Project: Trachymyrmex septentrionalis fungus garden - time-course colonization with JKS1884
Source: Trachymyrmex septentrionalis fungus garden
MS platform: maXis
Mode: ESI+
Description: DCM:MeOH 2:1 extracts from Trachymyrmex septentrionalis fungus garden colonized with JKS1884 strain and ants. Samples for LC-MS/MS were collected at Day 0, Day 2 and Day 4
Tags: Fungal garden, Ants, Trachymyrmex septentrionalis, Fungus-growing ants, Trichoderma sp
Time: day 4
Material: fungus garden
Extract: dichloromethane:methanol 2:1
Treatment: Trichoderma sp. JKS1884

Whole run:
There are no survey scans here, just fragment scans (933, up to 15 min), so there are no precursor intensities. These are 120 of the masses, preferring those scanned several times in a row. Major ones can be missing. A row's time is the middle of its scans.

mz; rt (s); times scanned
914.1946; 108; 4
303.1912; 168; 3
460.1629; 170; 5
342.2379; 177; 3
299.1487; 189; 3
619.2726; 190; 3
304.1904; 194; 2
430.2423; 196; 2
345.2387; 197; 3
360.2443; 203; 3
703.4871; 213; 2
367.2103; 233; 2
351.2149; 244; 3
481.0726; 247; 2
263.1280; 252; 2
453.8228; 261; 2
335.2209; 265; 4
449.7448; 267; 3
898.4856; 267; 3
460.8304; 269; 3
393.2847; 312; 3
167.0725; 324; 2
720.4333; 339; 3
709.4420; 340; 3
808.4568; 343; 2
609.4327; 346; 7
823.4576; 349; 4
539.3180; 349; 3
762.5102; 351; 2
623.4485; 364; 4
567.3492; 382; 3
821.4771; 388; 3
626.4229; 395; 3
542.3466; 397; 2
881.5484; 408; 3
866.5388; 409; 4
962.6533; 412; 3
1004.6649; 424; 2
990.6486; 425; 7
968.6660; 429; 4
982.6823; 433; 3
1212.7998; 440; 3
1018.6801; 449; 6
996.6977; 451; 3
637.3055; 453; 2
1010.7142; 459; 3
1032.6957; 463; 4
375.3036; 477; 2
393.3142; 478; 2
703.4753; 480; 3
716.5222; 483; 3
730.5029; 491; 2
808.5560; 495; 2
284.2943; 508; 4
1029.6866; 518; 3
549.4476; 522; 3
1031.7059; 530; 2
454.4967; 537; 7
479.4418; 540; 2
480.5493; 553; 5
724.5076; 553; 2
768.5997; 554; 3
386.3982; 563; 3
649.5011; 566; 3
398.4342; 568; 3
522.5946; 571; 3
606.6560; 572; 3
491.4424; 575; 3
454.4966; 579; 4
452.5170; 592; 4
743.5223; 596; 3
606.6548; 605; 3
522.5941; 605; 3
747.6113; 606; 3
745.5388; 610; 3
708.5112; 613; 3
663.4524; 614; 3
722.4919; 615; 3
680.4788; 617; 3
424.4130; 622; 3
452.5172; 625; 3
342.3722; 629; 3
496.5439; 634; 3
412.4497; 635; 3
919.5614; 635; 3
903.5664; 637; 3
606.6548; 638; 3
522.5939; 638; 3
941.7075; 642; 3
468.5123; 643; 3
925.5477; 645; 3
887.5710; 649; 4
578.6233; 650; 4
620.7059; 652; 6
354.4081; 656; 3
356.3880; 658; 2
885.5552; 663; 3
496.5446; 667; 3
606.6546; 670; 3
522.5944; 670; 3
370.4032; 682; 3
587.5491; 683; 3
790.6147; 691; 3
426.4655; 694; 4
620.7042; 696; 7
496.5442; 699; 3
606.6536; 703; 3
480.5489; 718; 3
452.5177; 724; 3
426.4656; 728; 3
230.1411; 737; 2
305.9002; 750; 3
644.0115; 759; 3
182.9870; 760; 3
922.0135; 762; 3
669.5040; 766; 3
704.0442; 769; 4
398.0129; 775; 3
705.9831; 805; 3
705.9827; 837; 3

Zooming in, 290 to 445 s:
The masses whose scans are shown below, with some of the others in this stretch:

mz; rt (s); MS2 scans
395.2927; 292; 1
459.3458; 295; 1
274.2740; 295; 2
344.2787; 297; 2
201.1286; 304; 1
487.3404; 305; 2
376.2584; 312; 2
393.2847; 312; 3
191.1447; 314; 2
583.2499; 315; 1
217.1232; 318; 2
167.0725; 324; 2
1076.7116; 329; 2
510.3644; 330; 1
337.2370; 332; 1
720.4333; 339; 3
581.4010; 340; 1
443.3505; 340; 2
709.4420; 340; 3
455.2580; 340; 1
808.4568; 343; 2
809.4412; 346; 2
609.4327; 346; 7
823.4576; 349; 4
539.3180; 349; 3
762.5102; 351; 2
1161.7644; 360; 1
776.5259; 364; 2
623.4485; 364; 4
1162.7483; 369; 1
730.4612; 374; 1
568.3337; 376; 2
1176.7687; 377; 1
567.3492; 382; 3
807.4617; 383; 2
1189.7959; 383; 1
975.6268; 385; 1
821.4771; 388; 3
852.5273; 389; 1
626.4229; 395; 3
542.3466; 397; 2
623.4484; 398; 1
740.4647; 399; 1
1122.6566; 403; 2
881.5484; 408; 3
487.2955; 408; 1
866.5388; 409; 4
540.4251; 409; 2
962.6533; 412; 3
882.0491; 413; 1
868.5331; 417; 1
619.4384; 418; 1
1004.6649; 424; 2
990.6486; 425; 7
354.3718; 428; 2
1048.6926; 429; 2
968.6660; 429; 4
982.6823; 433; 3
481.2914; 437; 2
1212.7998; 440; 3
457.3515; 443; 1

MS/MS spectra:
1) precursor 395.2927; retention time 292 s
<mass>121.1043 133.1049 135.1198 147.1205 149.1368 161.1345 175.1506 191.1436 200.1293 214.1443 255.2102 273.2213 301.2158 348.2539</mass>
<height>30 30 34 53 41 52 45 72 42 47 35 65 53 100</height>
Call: Best ion formula, uncertain: C27H39O2+. Another ion of the same compound would help confirm this. Some main peaks are unassigned, so the spectrum may be mixed.

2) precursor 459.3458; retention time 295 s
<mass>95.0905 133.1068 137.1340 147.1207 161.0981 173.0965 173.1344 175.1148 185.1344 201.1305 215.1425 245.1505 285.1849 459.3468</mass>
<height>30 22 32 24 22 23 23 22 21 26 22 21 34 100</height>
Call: Ion formula C29H47O4+; adduct and structure open.

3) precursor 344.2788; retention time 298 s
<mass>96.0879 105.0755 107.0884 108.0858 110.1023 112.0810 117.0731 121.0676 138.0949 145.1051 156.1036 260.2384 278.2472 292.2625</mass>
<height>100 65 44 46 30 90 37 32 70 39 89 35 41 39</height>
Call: Ion formula C19H38NO4+; adduct and structure open. This scan alone may not settle the call. Some main peaks are unassigned, so the spectrum may be mixed.

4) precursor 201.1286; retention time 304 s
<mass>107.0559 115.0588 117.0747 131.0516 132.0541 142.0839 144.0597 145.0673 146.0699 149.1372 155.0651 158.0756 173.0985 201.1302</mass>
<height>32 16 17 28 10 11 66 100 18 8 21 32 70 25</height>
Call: Losses from the precursor: C2H4 to 173.0985, C4H8 to 145.0673.

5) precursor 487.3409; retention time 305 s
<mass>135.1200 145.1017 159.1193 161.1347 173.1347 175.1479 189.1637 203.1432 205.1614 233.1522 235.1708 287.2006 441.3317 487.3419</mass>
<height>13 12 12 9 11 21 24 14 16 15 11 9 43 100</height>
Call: Ion formula C30H47O5+; adduct and structure open. This scan alone may not settle the call.

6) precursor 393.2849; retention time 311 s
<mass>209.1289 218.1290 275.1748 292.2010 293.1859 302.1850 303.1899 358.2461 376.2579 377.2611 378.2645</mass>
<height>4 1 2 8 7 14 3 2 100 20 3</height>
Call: Best ion formula, uncertain: C21H37N4O3+. Another ion of the same compound would help confirm this.

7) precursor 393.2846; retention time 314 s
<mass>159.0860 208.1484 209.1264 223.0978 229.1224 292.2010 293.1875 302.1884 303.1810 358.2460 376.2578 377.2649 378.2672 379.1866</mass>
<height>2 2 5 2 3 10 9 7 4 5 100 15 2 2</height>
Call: Best ion formula, uncertain: C21H37N4O3+. Another ion of the same compound would help confirm this.

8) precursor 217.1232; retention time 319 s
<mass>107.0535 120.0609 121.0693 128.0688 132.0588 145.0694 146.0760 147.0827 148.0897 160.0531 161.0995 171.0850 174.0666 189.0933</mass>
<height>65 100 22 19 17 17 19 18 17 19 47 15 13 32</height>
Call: Best ion formula, uncertain: C14H17O2+. This scan alone may not settle the call. Some main peaks are unassigned, so the spectrum may be mixed.

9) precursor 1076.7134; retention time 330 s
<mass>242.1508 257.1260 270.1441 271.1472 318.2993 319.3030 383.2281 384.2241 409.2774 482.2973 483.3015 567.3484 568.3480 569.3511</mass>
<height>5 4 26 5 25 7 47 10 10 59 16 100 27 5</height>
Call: Best ion formula, uncertain: C53H94N11O12+.
Assigned peaks:
242.1508: C11H20N3O3+
318.2993: C14H36N7O+

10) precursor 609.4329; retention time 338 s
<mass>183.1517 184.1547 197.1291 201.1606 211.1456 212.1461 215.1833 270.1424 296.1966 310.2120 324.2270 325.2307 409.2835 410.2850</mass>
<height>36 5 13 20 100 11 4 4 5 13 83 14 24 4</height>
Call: C31H57N6O6+; most likely C31H56N6O6 as [M+H]+. No structure assigned.
Assigned peaks:
197.1291: C10H17N2O2+
201.1606: C10H21N2O2+
211.1456: C11H19N2O2+
270.1424: C7H20N5O6+
324.2270: C12H30N5O5+
409.2835: C21H37N4O4+
Ranked candidates for C31H56N6O6 [M+H]+:
CCC(C)C(NC(=O)C1CCCN1)C(=O)NC(CC(C)C)C(=O)NC(C)(C)C(=O)N1CCCC1C(=O)NC(CO)C(C)C, p=13%
not listed, p=87%

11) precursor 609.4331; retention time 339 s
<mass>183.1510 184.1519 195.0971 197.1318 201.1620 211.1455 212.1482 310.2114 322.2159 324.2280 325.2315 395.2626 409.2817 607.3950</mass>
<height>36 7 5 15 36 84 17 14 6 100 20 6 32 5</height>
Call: C31H57N6O6+; most likely C31H56N6O6 as [M+H]+. No structure assigned.
Assigned peaks:
183.1510: C10H19N2O+
201.1620: C10H21N2O2+
211.1455: C11H19N2O2+
395.2626: C15H35N6O6+
Ranked candidates for C31H56N6O6 [M+H]+:
CCC(C)C(NC(=O)C1CCCN1)C(=O)NC(CC(C)C)C(=O)NC(C)(C)C(=O)N1CCCC1C(=O)NC(CO)C(C)C, p=12%
not listed, p=88%

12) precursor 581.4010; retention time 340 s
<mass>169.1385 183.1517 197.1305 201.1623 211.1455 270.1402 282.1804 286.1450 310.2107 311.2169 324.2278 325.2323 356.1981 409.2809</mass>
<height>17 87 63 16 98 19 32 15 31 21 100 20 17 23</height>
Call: Unknown.

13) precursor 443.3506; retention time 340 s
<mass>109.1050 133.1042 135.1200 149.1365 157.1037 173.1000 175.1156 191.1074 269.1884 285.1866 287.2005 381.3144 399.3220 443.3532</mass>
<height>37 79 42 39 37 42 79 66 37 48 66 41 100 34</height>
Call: Best ion formula, uncertain: C29H47O3+. Another ion of the same compound would help confirm this. Some main peaks are unassigned, so the spectrum may be mixed.

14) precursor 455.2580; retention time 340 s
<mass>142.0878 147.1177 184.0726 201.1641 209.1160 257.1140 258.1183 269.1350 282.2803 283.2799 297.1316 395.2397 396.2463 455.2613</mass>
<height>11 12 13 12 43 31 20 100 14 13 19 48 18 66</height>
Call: Losses from the precursor: C2H4O2 to 395.2397. Low-mass fragments fit 147.1177 C11H15+, 142.0878 C7H12NO2+.

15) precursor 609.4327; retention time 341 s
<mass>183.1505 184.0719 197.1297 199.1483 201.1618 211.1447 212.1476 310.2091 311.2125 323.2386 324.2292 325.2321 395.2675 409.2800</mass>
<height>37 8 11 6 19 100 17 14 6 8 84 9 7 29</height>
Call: C31H57N6O6+; most likely C31H56N6O6 as [M+H]+. No structure assigned.
Assigned peaks:
183.1505: C10H19N2O+
184.0719: C7H10N3O3+
197.1297: C10H17N2O2+
199.1483: C15H19+
201.1618: C10H21N2O2+
211.1447: C11H19N2O2+
310.2091: C11H28N5O5+
323.2386: C23H31O+
324.2292: C17H30N3O3+
395.2675: C20H35N4O4+
409.2800: C16H37N6O6+
Ranked candidates for C31H56N6O6 [M+H]+:
CCC(C)C(NC(=O)C1CCCN1)C(=O)NC(CC(C)C)C(=O)NC(C)(C)C(=O)N1CCCC1C(=O)NC(CO)C(C)C, p=12%
not listed, p=88%

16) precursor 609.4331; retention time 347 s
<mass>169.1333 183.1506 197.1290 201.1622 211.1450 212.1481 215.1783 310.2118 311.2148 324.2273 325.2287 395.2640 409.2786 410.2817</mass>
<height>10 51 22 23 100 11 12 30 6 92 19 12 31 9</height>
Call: C31H57N6O6+; most likely C31H56N6O6 as [M+H]+. No structure assigned.
Assigned peaks:
183.1506: C10H19N2O+
197.1290: C10H17N2O2+
201.1622: C10H21N2O2+
211.1450: C11H19N2O2+
395.2640: C15H35N6O6+
409.2786: C16H37N6O6+
Ranked candidates for C31H56N6O6 [M+H]+:
CCC(C)C(NC(=O)C1CCCN1)C(=O)NC(CC(C)C)C(=O)NC(C)(C)C(=O)N1CCCC1C(=O)NC(CO)C(C)C, p=13%
not listed, p=87%

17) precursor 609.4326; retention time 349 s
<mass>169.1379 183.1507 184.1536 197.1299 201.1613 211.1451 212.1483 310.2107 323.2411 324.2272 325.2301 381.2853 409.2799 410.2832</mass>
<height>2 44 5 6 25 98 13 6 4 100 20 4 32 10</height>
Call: C31H57N6O6+; most likely C31H56N6O6 as [M+H]+. No structure assigned.
Assigned peaks:
183.1507: C10H19N2O+
197.1299: C10H17N2O2+
201.1613: C10H21N2O2+
211.1451: C11H19N2O2+
310.2107: C11H28N5O5+
323.2411: C12H31N6O4+
381.2853: C15H37N6O5+
409.2799: C16H37N6O6+
Ranked candidates for C31H56N6O6 [M+H]+:
CCC(C)C(NC(=O)C1CCCN1)C(=O)NC(CC(C)C)C(=O)NC(C)(C)C(=O)N1CCCC1C(=O)NC(CO)C(C)C, p=13%
not listed, p=87%

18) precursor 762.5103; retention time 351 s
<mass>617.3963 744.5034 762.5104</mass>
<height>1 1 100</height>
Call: C37H69N7NaO8+; most likely C37H69N7O8 as [M+Na]+. No structure assigned. Another ion of the same compound would help confirm this.
Assigned peaks:
744.5034: C37H67N7NaO7+ (H2O lost)
762.5104: C37H69N7NaO8+ precursor

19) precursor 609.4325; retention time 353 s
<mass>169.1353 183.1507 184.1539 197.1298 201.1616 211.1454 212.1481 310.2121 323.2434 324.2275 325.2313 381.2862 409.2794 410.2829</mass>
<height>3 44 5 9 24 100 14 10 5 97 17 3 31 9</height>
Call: C31H57N6O6+; most likely C31H56N6O6 as [M+H]+. No structure assigned.
Assigned peaks:
183.1507: C10H19N2O+
197.1298: C10H17N2O2+
201.1616: C10H21N2O2+
211.1454: C11H19N2O2+
409.2794: C16H37N6O6+
Ranked candidates for C31H56N6O6 [M+H]+:
CCC(C)C(NC(=O)C1CCCN1)C(=O)NC(CC(C)C)C(=O)NC(C)(C)C(=O)N1CCCC1C(=O)NC(CO)C(C)C, p=13%
not listed, p=87%

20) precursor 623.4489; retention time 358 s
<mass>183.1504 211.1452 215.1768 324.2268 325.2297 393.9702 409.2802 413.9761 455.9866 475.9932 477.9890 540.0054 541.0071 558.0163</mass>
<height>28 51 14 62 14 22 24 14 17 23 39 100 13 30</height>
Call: Best ion formula, uncertain: C32H59N6O6+.

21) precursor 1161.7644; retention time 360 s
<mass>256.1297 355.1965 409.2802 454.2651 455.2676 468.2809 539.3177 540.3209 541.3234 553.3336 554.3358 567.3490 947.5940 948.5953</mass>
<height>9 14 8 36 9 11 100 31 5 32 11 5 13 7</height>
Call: Best ion formula, uncertain: C57H101N12O13+. This scan alone may not settle the call. Some main peaks are unassigned, so the spectrum may be mixed.

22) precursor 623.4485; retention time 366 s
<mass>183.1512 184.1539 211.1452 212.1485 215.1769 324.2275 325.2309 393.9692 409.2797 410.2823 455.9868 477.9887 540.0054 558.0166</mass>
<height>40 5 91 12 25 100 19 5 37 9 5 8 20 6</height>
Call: Tentatively CCC(C)C(NC(=O)C1CCCN1)C(=O)NC(CC(C)C)C(=O)NC(C)(C)C(=O)N1CCCC1C(=O)NC(CO)CC(C)C or a related isomer (C32H58N6O6, [M+H]+).
Assigned peaks:
183.1512: C10H19N2O+
211.1452: C11H19N2O2+
215.1769: C11H23N2O2+
409.2797: C16H37N6O6+
Ranked candidates for C32H58N6O6 [M+H]+:
CCC(C)C(NC(=O)C1CCCN1)C(=O)NC(CC(C)C)C(=O)NC(C)(C)C(=O)N1CCCC1C(=O)NC(CO)CC(C)C, p=20%
not listed, p=80%

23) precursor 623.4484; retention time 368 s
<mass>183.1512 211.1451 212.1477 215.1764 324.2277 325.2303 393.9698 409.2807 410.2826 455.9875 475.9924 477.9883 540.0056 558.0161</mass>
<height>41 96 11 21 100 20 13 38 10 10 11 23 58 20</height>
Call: Tentatively CCC(C)C(NC(=O)C1CCCN1)C(=O)NC(CC(C)C)C(=O)NC(C)(C)C(=O)N1CCCC1C(=O)NC(CO)CC(C)C or a related isomer (C32H58N6O6, [M+H]+).
Assigned peaks:
183.1512: C10H19N2O+
211.1451: C11H19N2O2+
215.1764: C11H23N2O2+
Ranked candidates for C32H58N6O6 [M+H]+:
CCC(C)C(NC(=O)C1CCCN1)C(=O)NC(CC(C)C)C(=O)NC(C)(C)C(=O)N1CCCC1C(=O)NC(CO)CC(C)C, p=20%
not listed, p=80%

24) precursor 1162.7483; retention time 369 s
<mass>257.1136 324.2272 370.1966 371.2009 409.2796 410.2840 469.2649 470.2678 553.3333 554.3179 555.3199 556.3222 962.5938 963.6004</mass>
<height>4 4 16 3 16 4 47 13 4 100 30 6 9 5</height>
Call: C56H100N13O13+ fits the precursor's mass; [M+H]+ of C56H99N13O13. Structure not assigned.
Assigned peaks:
257.1136: C11H17N2O5+

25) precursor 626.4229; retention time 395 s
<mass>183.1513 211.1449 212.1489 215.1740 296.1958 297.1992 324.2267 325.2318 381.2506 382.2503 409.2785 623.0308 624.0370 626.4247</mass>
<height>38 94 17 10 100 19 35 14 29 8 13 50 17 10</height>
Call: Best ion formula, uncertain: C30H56N7O7+.
Assigned peaks:
183.1513: C10H19N2O+
211.1449: C11H19N2O2+
324.2267: C12H30N5O5+
381.2506: C19H33N4O4+
626.4247: C30H56N7O7+ precursor
Ranked candidates for C30H55N7O7 [M+H]+:
CC(C)CC(CO)NC(=O)C(CCC(N)=O)NC(=O)C(C)(C)NC(=O)C(C)(C)NC(=O)C(CC(C)C)NC(=O)C1CCCN1 (in silico), p=10%
not listed, p=90%

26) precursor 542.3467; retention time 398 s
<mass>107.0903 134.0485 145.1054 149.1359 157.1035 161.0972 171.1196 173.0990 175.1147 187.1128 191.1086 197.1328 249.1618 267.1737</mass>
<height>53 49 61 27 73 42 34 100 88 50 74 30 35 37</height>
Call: Unknown.

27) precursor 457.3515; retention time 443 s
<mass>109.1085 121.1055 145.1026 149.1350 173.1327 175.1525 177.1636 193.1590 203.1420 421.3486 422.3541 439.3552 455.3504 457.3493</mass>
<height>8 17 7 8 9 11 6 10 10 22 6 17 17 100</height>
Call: Low-mass fragments fit 145.1026 C11H13+.

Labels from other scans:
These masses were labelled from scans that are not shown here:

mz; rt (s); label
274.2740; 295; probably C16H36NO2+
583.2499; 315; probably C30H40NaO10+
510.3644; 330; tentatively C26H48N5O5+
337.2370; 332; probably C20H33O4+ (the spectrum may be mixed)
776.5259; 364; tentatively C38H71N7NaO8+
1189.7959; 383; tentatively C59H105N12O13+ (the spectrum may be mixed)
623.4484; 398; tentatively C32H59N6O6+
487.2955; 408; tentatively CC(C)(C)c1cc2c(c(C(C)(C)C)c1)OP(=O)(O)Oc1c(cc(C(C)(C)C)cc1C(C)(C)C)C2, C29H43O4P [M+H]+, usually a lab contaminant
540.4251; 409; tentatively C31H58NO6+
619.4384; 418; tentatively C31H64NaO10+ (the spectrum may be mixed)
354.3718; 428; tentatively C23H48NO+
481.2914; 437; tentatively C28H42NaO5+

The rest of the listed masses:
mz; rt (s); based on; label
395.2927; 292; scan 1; tentatively C27H39O2+ (the spectrum may be mixed)
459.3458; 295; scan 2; probably C29H47O4+
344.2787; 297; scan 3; probably C19H38NO4+ (the spectrum may be mixed)
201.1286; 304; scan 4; not assigned
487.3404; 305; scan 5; probably C30H47O5+
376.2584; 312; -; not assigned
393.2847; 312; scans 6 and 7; tentatively C21H37N4O3+
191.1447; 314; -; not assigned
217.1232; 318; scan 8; tentatively C14H17O2+ (the spectrum may be mixed)
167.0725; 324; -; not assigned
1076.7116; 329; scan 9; tentatively C53H94N11O12+
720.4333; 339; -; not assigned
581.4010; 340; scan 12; not assigned
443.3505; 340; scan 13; tentatively C29H47O3+ (the spectrum may be mixed)
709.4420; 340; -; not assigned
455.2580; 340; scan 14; not assigned
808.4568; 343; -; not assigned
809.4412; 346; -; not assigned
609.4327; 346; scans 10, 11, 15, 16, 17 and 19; probably C31H56N6O6 [M+H]+
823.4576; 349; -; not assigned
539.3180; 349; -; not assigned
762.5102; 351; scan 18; probably C37H69N7O8 [M+Na]+
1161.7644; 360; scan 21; tentatively C57H101N12O13+ (the spectrum may be mixed)
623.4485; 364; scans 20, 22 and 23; tentatively CCC(C)C(NC(=O)C1CCCN1)C(=O)NC(CC(C)C)C(=O)NC(C)(C)C(=O)N1CCCC1C(=O)NC(CO)CC(C)C or an isomer, C32H58N6O6 [M+H]+
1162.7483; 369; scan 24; probably C56H99N13O13 [M+H]+
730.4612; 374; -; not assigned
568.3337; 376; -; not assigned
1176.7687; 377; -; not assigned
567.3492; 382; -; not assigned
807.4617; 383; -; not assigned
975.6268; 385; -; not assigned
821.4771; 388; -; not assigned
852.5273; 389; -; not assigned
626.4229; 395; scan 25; tentatively C30H56N7O7+
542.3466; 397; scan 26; not assigned
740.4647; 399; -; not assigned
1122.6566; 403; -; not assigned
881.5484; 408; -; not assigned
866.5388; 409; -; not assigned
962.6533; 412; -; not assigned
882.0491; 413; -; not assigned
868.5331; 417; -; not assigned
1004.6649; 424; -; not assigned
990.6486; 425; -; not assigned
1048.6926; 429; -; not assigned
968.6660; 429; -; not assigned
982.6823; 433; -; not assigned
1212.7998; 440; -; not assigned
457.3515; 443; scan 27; not assigned